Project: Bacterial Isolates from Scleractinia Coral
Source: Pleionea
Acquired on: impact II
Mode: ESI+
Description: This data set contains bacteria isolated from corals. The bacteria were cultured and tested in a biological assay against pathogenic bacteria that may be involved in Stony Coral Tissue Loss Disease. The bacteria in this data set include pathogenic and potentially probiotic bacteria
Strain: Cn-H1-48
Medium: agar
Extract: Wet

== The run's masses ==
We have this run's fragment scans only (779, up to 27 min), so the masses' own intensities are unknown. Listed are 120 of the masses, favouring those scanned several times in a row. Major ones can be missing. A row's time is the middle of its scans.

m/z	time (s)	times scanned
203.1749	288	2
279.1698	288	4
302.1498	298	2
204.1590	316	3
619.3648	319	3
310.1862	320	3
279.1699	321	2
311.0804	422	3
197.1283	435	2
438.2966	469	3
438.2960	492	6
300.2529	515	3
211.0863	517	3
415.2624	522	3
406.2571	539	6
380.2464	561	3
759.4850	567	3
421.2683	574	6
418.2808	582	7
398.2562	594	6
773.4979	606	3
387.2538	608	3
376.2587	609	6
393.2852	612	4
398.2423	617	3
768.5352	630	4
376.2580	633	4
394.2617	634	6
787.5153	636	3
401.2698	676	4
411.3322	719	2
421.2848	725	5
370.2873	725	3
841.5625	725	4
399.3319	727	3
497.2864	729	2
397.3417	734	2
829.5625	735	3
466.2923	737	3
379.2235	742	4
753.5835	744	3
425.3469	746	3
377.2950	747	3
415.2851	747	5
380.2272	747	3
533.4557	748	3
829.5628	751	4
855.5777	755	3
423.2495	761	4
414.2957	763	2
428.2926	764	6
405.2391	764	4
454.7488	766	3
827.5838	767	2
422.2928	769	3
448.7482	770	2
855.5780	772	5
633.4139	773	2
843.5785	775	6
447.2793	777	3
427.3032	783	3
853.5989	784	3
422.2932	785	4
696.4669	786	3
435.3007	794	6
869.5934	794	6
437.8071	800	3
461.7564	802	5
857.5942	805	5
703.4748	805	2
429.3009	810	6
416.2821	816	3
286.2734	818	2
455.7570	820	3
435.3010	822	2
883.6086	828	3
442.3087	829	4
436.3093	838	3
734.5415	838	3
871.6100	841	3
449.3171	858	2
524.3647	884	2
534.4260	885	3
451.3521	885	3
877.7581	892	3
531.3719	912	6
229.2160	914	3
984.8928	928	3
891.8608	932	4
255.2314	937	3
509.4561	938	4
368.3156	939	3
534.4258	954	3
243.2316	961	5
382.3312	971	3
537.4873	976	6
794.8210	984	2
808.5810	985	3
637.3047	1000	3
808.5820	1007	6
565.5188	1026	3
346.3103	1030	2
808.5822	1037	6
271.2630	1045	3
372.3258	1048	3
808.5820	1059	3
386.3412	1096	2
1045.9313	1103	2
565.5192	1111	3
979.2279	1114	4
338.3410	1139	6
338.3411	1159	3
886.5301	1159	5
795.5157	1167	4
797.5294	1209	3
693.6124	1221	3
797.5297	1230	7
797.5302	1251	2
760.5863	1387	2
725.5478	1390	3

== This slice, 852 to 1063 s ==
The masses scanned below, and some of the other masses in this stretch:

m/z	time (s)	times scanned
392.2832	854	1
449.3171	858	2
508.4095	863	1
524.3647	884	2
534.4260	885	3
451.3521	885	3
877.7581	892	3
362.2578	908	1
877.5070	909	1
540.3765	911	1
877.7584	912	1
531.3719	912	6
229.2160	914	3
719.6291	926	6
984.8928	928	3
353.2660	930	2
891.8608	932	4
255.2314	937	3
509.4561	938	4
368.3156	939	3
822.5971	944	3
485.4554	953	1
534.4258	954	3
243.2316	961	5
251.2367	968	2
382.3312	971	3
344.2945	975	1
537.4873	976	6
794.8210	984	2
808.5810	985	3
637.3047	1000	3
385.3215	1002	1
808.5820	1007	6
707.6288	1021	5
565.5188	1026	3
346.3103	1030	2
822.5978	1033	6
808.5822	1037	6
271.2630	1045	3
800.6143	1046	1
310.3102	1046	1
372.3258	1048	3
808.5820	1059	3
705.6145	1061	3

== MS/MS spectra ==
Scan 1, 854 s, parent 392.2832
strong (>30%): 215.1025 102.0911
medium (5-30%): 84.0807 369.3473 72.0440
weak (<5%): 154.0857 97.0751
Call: Low-mass fragments fit 84.0807 C5H10N+, 72.0440 C3H6NO+.

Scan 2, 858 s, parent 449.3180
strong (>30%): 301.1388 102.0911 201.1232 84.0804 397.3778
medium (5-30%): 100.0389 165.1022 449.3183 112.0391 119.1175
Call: Low-mass fragments fit 119.1175 C5H15N2O+, 112.0391 C5H6NO2+, 100.0389 C4H6NO2+, 84.0804 C5H10N+.

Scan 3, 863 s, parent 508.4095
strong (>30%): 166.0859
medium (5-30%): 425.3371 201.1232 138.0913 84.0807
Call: Tentative formulas, best first: C29H54N3O4+, score 0.48. Low-mass fragments fit 84.0807 C5H10N+.

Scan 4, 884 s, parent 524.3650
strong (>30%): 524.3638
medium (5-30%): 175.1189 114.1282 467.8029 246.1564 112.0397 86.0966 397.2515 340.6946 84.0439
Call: Low-mass fragments fit 114.1282 C7H16N+, 112.0397 C5H6NO2+, 86.0966 C5H12N+, 84.0439 C4H6NO+.

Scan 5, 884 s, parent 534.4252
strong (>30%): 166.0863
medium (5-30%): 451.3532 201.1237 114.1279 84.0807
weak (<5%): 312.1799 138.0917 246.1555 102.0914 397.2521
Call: Tentative formulas, best first: C31H56N3O4+, score 0.23. Low-mass fragments fit 114.1279 C7H16N+, 84.0807 C5H10N+.

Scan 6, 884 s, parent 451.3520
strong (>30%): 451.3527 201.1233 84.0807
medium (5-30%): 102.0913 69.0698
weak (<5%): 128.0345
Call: Tentative formulas, best first: C26H47N2O4+, score 0.72. The first would be C26H46N2O4 as [M+H]+. Under C26H47N2O4+: fragments: 201.1233 C9H17N2O3+, 128.0345 C5H6NO3+, 102.0913 C5H12NO+, 84.0807 C5H10N+, 69.0698 C5H9+.

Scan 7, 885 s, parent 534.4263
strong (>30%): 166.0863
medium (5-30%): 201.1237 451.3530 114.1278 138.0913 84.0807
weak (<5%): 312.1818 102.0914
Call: Tentative formulas, best first: C31H56N3O4+, score 0.35. Low-mass fragments fit 114.1278 C7H16N+, 84.0807 C5H10N+.

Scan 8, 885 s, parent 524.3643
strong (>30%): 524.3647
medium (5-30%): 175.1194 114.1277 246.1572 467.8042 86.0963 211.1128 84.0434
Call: Low-mass fragments fit 114.1277 C7H16N+, 86.0963 C5H12N+.

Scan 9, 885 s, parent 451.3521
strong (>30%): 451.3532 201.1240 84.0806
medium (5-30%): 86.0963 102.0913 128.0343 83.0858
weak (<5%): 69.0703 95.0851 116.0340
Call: Tentative formulas, best first: C26H47N2O4+, score 0.78. The first would be C26H46N2O4 as [M+H]+. Under C26H47N2O4+: assigned product ions: 201.1240 C9H17N2O3+, 128.0343 C5H6NO3+, 116.0340 C4H6NO3+, 102.0913 C5H12NO+, 95.0851 C7H11+, 86.0963 C5H12N+, 84.0806 C5H10N+, 83.0858 C6H11+, 69.0703 C5H9+.

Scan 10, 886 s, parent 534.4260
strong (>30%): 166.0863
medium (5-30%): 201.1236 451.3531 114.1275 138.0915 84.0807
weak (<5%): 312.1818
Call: Tentative formulas, best first: C31H56N3O4+, score 0.35. Low-mass fragments fit 114.1275 C7H16N+, 84.0807 C5H10N+.

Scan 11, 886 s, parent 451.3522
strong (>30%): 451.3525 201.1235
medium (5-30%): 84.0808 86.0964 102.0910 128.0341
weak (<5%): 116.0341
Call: Tentative formulas, best first: C26H47N2O4+, score 0.81. The first would be C26H46N2O4 as [M+H]+. Under C26H47N2O4+: fragments: 201.1235 C9H17N2O3+, 128.0341 C5H6NO3+, 116.0341 C4H6NO3+, 102.0910 C5H12NO+, 86.0964 C5H12N+, 84.0808 C5H10N+.

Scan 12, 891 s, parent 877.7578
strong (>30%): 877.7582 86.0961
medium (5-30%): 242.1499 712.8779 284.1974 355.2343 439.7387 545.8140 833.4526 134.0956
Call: Low-mass fragments fit 134.0956 C9H12N+, 86.0961 C5H12N+.

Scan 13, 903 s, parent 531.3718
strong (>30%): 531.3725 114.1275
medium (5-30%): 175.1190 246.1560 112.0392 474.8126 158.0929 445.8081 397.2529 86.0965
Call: Low-mass fragments fit 114.1275 C7H16N+, 112.0392 C5H6NO2+, 86.0965 C5H12N+.

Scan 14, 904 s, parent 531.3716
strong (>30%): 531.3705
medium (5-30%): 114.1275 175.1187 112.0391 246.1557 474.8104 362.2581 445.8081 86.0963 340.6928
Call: Low-mass fragments fit 114.1275 C7H16N+, 112.0391 C5H6NO2+, 86.0963 C5H12N+.

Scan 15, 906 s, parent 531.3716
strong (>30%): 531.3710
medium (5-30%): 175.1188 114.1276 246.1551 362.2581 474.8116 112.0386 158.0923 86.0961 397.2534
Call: Low-mass fragments fit 114.1276 C7H16N+, 112.0386 C5H6NO2+, 86.0961 C5H12N+.

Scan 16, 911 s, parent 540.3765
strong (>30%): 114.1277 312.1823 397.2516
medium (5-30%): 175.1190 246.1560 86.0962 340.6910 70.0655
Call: Low-mass fragments fit 114.1277 C7H16N+, 86.0962 C5H12N+, 70.0655 C4H8N+.

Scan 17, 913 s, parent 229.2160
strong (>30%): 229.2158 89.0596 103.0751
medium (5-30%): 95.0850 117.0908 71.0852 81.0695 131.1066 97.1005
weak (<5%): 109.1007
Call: Likely formula C14H28O2 ([M+H]+, ion C14H29O2+). Likely class: Fatty Acyls.
Peaks:
229.2158 C14H29O2+ (precursor)
131.1066 C7H15O2+
117.0908 C6H13O2+
109.1007 C8H13+
103.0751 C5H11O2+
97.1005 C7H13+
95.0850 C7H11+
81.0695 C6H9+
71.0852 C5H11+
Structure candidates for C14H28O2 [M+H]+, most likely first:
Ethyl dodecanoate, CCCCCCCCCCCC(=O)OCC (0.08)
Myristic acid, CCCCCCCCCCCCCC(=O)O (0.07)
other (0.85)

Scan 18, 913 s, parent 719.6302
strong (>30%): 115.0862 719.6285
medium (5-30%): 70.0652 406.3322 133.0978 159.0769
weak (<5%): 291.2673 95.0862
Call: Likely formula C44H82N2O5 ([M+H]+, ion C44H83N2O5+). Likely class: Carboxylic acids and derivatives.
Peaks:
719.6285 C44H83N2O5+ (precursor)
406.3322 C25H44NO3+
159.0769 C6H11N2O3+
133.0978 C5H13N2O2+
115.0862 C5H11N2O+
70.0652 C4H8N+
Structure candidates for C44H82N2O5 [M+H]+, most likely first:
CCCCCCCCC=CC(CCCCCCCCC(=O)NC(CCCN)C(=O)O)OC(=O)CCCCCCCC=CCCCCCCCCC (0.22)
CCCCCCCCC=CCCCCCCCC(CC(=O)NC(CCCN)C(=O)O)OC(=O)CCCCCCCC=CCCCCCCCCC (in silico) (0.03)
other (0.75)

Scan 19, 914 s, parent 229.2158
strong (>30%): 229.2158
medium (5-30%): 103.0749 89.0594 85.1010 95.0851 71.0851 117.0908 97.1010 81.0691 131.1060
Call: Likely formula C14H28O2 ([M+H]+, ion C14H29O2+). Likely class: Fatty Acyls.
Peaks:
229.2158 C14H29O2+ (precursor)
131.1060 C7H15O2+
117.0908 C6H13O2+
103.0749 C5H11O2+
97.1010 C7H13+
95.0851 C7H11+
85.1010 C6H13+
81.0691 C6H9+
71.0851 C5H11+
Structure candidates for C14H28O2 [M+H]+, most likely first:
Ethyl dodecanoate, CCCCCCCCCCCC(=O)OCC (0.08)
Myristic acid, CCCCCCCCCCCCCC(=O)O (0.07)
other (0.85)

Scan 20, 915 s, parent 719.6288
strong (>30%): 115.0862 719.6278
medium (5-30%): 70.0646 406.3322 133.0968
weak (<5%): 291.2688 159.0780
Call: Likely formula C44H82N2O5 ([M+H]+, ion C44H83N2O5+). Likely class: Carboxylic acids and derivatives.
Peaks:
719.6278 C44H83N2O5+ (precursor)
406.3322 C25H44NO3+
133.0968 C5H13N2O2+
115.0862 C5H11N2O+
70.0646 C4H8N+
Structure candidates for C44H82N2O5 [M+H]+, most likely first:
CCCCCCCCC=CC(CCCCCCCCC(=O)NC(CCCN)C(=O)O)OC(=O)CCCCCCCC=CCCCCCCCCC (0.22)
CCCCCCCCC=CCCCCCCCC(CC(=O)NC(CCCN)C(=O)O)OC(=O)CCCCCCCC=CCCCCCCCCC (in silico) (0.03)
other (0.75)

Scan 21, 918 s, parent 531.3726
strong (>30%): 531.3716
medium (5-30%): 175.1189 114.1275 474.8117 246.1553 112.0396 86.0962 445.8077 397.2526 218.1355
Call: Low-mass fragments fit 114.1275 C7H16N+, 112.0396 C5H6NO2+, 86.0962 C5H12N+.

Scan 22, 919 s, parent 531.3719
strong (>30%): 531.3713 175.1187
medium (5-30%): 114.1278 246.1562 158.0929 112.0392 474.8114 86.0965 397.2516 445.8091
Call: Low-mass fragments fit 114.1278 C7H16N+, 112.0392 C5H6NO2+, 86.0965 C5H12N+.

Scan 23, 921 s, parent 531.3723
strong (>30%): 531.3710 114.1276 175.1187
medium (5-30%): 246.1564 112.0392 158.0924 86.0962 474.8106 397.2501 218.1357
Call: Low-mass fragments fit 114.1276 C7H16N+, 112.0392 C5H6NO2+, 86.0962 C5H12N+.

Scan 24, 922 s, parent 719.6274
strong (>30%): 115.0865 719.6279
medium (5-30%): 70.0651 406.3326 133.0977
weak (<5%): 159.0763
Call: Likely formula C44H82N2O5 ([M+H]+, ion C44H83N2O5+). Likely class: Carboxylic acids and derivatives.
Peaks:
719.6279 C44H83N2O5+ (precursor)
406.3326 C25H44NO3+
133.0977 C5H13N2O2+
115.0865 C5H11N2O+
70.0651 C4H8N+
Structure candidates for C44H82N2O5 [M+H]+, most likely first:
CCCCCCCCC=CC(CCCCCCCCC(=O)NC(CCCN)C(=O)O)OC(=O)CCCCCCCC=CCCCCCCCCC (0.22)
CCCCCCCCC=CCCCCCCCC(CC(=O)NC(CCCN)C(=O)O)OC(=O)CCCCCCCC=CCCCCCCCCC (in silico) (0.03)
other (0.75)

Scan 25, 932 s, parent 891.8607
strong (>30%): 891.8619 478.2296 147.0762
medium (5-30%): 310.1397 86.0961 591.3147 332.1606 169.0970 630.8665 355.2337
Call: Low-mass fragments fit 147.0762 C5H11N2O3+, 86.0961 C5H12N+.

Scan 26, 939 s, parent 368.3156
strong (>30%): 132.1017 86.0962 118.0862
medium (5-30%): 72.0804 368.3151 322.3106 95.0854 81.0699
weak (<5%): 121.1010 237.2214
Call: Tentatively the lipid FA 16:1 amide of leucine (C22H41NO3, [M+H]+).
Peaks:
368.3151 C22H42NO3+ (precursor)
322.3106 C21H40NO+
132.1017 C6H14NO2+
118.0862 C5H12NO2+
95.0854 C7H11+
86.0962 C5H12N+
81.0699 C6H9+
72.0804 C4H10N+

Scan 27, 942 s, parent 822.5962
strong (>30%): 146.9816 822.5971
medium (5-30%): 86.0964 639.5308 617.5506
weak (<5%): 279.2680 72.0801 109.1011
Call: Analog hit: PC 36:2 | [M+Na]+ | delta +14.0157 | +CH2. Likely C45H86NO8P, observed as [M+Na]+. The scaffold is a hypothesis.
Peaks:
822.5971 C45H86NNaO8P+ (precursor)
279.2680 C19H35O+
146.9816 C2H5NaO4P+
109.1011 C8H13+
86.0964 C5H12N+

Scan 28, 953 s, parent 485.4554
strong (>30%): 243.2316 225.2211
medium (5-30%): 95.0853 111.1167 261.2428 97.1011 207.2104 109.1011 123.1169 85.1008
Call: Ion formula C30H61O4+; adduct and structure open.
Peaks:
261.2428 C15H33O3+
243.2316 C15H31O2+
225.2211 C15H29O+
207.2104 C15H27+
123.1169 C9H15+
111.1167 C8H15+
109.1011 C8H13+
97.1011 C7H13+
95.0853 C7H11+
85.1008 C6H13+

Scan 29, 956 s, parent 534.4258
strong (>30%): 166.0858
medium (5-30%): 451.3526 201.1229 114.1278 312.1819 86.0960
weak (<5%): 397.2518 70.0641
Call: Tentative formulas, best first: C31H56N3O4+, score 0.33. Low-mass fragments fit 114.1278 C7H16N+, 86.0960 C5H12N+.

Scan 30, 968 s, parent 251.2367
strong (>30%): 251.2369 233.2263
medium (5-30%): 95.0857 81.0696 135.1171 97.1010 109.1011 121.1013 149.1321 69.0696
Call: Ion formula C17H31O+; adduct and structure open.
Peaks:
251.2369 C17H31O+ (precursor)
233.2263 C17H29+
149.1321 C11H17+
135.1171 C10H15+
121.1013 C9H13+
109.1011 C8H13+
97.1010 C7H13+
95.0857 C7H11+
81.0696 C6H9+
69.0696 C5H9+

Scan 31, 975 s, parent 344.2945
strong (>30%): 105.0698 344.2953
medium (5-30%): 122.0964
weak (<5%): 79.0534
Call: Likely formula C23H37NO ([M+H]+, ion C23H38NO+).
Peaks:
344.2953 C23H38NO+ (precursor)
122.0964 C8H12N+
105.0698 C8H9+
79.0534 C6H7+

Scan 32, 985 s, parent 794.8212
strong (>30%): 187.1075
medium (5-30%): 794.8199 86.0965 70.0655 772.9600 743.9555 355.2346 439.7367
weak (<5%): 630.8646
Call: Low-mass fragments fit 86.0965 C5H12N+, 70.0655 C4H8N+.

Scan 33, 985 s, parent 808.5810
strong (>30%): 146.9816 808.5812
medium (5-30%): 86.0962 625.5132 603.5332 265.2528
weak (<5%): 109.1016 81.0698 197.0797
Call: Likely formula C44H84NO8P ([M+Na]+, ion C44H84NNaO8P+). Likely class: Glycerophospholipids.
Peaks:
808.5812 C44H84NNaO8P+ (precursor)
265.2528 C18H33O+
146.9816 C2H5NaO4P+
86.0962 C5H12N+

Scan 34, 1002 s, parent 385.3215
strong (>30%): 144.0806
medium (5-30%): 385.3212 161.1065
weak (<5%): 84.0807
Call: [M+H]+ of C25H40N2O; probably tryptamine-C15:0, CCCCCCCCCCCCCCC(=O)NCCc1c[nH]c2ccccc12 or a near isomer. Likely class: Indoles and derivatives.
Peaks:
385.3212 C25H41N2O+ (precursor)
161.1065 C10H13N2+
144.0806 C10H10N+
84.0807 C5H10N+
Structure candidates for C25H40N2O [M+H]+, most likely first:
tryptamine-C15:0, CCCCCCCCCCCCCCC(=O)NCCc1c[nH]c2ccccc12 (0.17)
other (0.83)

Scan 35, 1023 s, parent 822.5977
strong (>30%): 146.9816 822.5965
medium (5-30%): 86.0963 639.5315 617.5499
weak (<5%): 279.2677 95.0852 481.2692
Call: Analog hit: PC 36:2 | [M+Na]+ | delta +14.0157 | +CH2. Likely C45H86NO8P, observed as [M+Na]+. Most simply one more CH2 (methylated form or homolog), position undetermined. The link is tentative.
Peaks:
822.5965 C45H86NNaO8P+ (precursor)
481.2692 C24H43NaO6P+
279.2677 C19H35O+
146.9816 C2H5NaO4P+
95.0852 C7H11+
86.0963 C5H12N+

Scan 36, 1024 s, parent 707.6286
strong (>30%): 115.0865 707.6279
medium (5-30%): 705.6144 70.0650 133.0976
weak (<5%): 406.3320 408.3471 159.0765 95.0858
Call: Likely formula C43H82N2O5 ([M+H]+, ion C43H83N2O5+). Likely class: Carboxylic acids and derivatives.
Peaks:
707.6279 C43H83N2O5+ (precursor)
408.3471 C25H46NO3+
406.3320 C25H44NO3+
133.0976 C5H13N2O2+
115.0865 C5H11N2O+
70.0650 C4H8N+
Structure candidates for C43H82N2O5 [M+H]+, most likely first:
CCCCCCCCC=CCCCCCCCC(=O)OC(CCCCCCCCCCC)CCCCCCCC(=O)NC(CCCN)C(=O)O (0.09)
CCCCCCCCC=CCCCC(CCCCCCCC(=O)NC(CCCN)C(=O)O)OC(=O)CCCCCCCCCCCCCCC (0.03)
CCCCCCCCC=CC(CCCCCCCCC(=O)NC(CCCN)C(=O)O)OC(=O)CCCCCCCCCCCCCCCCC (0.03)
other (0.85)

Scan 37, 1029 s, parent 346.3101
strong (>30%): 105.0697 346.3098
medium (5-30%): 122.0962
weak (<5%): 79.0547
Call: Likely formula C23H39NO ([M+H]+, ion C23H40NO+). Likely class: Fatty Acyls.
Peaks:
346.3098 C23H40NO+ (precursor)
122.0962 C8H12N+
105.0697 C8H9+

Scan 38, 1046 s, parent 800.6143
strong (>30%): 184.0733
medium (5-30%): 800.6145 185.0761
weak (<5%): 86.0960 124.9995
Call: Likely formula C45H86NO8P ([M+H]+, ion C45H87NO8P+). Likely class: Glycerophospholipids.
Peaks:
800.6145 C45H87NO8P+ (precursor)
184.0733 C5H15NO4P+

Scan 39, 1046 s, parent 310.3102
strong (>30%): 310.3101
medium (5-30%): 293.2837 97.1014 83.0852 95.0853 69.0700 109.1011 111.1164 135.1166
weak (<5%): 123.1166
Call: Ion formula C20H40NO+; adduct and structure open.
Peaks:
310.3101 C20H40NO+ (precursor)
293.2837 C20H37O+
135.1166 C10H15+
123.1166 C9H15+
111.1164 C8H15+
109.1011 C8H13+
97.1014 C7H13+
95.0853 C7H11+
83.0852 C6H11+
69.0700 C5H9+

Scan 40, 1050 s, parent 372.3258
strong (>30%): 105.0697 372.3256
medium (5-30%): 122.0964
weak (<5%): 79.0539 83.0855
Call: Likely formula C25H41NO ([M+H]+, ion C25H42NO+). Likely class: Benzene and substituted derivatives.
Peaks:
372.3256 C25H42NO+ (precursor)
122.0964 C8H12N+
105.0697 C8H9+

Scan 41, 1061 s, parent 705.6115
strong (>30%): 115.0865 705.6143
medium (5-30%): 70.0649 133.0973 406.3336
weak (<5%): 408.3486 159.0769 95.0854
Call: Likely formula C43H80N2O5 ([M+H]+, ion C43H81N2O5+).
Peaks:
705.6143 C43H81N2O5+ (precursor)
408.3486 C25H46NO3+
406.3336 C25H44NO3+
159.0769 C6H11N2O3+
133.0973 C5H13N2O2+
115.0865 C5H11N2O+
70.0649 C4H8N+
Structure candidates for C43H80N2O5 [M+H]+, most likely first:
CCCCCCCCC=CCCCCCCCC(=O)OC(C=CCCCCCCCC)CCCCCCCCC(=O)NC(CCCN)C(=O)O (0.17)
CCCCCCCCC=CCCCCCCCC(=O)OC(CCCCCCCC=CCCCCCCCC)CC(=O)NC(CCCN)C(=O)O (in silico) (0.08)
CCCCCCC=CCC=CCCCCCCCCCC(=O)OC(CCCCCCCC)CCCCCCCC(=O)NC(CCCN)C(=O)O (0.04)
other (0.71)

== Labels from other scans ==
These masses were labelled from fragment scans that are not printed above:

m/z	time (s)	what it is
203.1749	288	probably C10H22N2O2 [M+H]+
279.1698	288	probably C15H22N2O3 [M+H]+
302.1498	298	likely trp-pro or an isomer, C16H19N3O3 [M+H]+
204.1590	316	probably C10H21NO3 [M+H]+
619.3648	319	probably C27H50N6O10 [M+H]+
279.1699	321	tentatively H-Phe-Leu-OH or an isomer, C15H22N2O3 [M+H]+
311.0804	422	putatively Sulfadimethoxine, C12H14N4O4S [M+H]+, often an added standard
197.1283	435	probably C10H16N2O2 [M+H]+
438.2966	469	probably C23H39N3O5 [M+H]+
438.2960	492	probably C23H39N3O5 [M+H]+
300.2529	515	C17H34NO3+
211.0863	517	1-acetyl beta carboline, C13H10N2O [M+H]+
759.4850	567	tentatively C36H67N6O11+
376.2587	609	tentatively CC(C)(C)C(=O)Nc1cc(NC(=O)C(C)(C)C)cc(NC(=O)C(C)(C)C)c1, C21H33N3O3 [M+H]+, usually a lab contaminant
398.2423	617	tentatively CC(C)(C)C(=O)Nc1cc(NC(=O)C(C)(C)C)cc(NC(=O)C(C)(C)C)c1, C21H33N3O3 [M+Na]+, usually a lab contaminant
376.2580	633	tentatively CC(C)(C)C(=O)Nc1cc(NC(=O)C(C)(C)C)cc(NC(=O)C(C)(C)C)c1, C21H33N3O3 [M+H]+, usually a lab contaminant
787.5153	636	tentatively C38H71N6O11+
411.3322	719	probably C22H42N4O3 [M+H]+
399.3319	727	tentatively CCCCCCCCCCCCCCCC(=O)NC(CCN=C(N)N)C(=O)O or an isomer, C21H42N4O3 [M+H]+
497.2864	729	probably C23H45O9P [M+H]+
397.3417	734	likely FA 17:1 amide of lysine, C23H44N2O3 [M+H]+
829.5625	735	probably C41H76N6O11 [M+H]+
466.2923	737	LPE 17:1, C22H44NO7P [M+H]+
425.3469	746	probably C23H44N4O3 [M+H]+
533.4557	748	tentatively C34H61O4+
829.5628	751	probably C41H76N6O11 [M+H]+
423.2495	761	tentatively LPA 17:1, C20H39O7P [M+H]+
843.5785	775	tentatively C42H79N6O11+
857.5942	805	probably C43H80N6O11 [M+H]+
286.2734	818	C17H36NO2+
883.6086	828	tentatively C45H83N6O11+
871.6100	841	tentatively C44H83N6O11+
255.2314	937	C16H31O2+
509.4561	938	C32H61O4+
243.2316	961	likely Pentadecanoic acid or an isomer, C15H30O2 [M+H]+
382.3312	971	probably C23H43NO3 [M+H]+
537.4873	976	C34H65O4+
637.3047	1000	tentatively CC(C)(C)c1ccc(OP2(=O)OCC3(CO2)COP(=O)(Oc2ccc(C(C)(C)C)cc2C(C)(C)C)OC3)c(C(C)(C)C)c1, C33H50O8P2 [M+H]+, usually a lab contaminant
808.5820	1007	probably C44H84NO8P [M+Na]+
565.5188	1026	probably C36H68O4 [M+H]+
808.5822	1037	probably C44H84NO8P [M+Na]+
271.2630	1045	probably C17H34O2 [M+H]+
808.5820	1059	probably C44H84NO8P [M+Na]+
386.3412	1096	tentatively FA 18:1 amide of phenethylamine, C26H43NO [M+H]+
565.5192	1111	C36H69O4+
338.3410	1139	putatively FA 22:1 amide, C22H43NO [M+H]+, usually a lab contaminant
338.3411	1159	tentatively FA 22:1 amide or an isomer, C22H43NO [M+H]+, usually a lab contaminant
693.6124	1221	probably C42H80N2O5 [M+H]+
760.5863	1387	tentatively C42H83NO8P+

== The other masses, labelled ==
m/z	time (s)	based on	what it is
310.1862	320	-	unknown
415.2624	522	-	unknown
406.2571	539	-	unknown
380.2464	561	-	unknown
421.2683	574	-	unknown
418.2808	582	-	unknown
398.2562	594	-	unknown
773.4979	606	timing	probably [2M+Na]+ of the molecule that gives 376.2587 (C21H33N3O3), usually a lab contaminant
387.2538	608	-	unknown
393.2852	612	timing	probably [M+NH4]+ of the molecule that gives 376.2587 (C21H33N3O3), usually a lab contaminant
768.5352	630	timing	probably [2M+NH4]+ of the molecule that gives 376.2580 (C21H33N3O3), usually a lab contaminant
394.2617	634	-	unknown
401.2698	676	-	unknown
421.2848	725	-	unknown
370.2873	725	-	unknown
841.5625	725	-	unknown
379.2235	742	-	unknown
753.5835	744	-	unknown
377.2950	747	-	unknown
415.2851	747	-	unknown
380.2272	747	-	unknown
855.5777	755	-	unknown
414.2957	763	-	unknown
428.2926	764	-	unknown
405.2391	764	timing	probably [M+H-H2O]+ of the molecule that gives 423.2495 (tentatively LPA 17:1)
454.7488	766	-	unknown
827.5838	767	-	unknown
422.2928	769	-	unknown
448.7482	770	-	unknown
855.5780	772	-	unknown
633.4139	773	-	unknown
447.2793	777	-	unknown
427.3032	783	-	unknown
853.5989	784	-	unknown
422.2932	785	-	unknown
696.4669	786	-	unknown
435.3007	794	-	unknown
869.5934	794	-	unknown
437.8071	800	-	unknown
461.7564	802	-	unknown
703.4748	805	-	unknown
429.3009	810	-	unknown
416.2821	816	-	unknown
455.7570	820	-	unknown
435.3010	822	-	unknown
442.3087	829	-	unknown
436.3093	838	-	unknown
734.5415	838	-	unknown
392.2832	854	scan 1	unknown
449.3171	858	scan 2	unknown
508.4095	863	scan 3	unknown
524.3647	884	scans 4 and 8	unknown
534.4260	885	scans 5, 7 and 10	unknown
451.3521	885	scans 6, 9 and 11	unknown
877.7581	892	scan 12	unknown
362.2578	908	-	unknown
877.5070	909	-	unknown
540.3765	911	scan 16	unknown
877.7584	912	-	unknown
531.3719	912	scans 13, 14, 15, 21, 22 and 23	unknown
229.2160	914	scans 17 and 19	probably C14H28O2 [M+H]+
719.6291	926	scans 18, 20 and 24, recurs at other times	probably C44H82N2O5 [M+H]+ (perhaps background, or a peak's tail)
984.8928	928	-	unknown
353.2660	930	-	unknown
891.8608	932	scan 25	unknown
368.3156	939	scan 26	tentatively FA 16:1 amide of leucine, C22H41NO3 [M+H]+
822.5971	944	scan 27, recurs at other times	probably C45H86NO8P [M+Na]+ (perhaps background, or a peak's tail)
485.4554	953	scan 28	C30H61O4+
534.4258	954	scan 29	unknown
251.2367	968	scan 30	C17H31O+
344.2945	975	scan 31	probably C23H37NO [M+H]+
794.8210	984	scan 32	unknown
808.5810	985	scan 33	probably C44H84NO8P [M+Na]+
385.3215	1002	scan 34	likely tryptamine-C15:0 or an isomer, C25H40N2O [M+H]+
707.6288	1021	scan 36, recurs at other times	probably C43H82N2O5 [M+H]+ (perhaps background, or a peak's tail)
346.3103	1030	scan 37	probably C23H39NO [M+H]+
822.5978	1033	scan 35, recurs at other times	probably C45H86NO8P [M+Na]+ (perhaps background, or a peak's tail)
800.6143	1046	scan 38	probably C45H86NO8P [M+H]+
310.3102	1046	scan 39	C20H40NO+
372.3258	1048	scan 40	probably C25H41NO [M+H]+
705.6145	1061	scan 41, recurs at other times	probably C43H80N2O5 [M+H]+ (perhaps background, or a peak's tail)
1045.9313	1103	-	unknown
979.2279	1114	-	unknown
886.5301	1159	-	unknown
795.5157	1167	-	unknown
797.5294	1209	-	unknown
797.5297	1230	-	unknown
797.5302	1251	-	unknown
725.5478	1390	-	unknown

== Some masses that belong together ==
- At 609 s, 3 masses probably come from one molecule, tentatively CC(C)(C)C(=O)Nc1cc(NC(=O)C(C)(C)C)cc(NC(=O)C(C)(C)C)c1 (C21H33N3O3), usually a lab contaminant: 376.2587 [M+H]+, 393.2852 [M+NH4]+ and 773.4979 [2M+Na]+.
- At 633 s, 2 masses probably come from one molecule, tentatively CC(C)(C)C(=O)Nc1cc(NC(=O)C(C)(C)C)cc(NC(=O)C(C)(C)C)c1 (C21H33N3O3), usually a lab contaminant: 376.2580 [M+H]+ and 768.5352 [2M+NH4]+.
- At 761 s, 2 masses probably come from one molecule, tentatively LPA 17:1 (C20H39O7P): 423.2495 [M+H]+ and 405.2391 [M+H-H2O]+.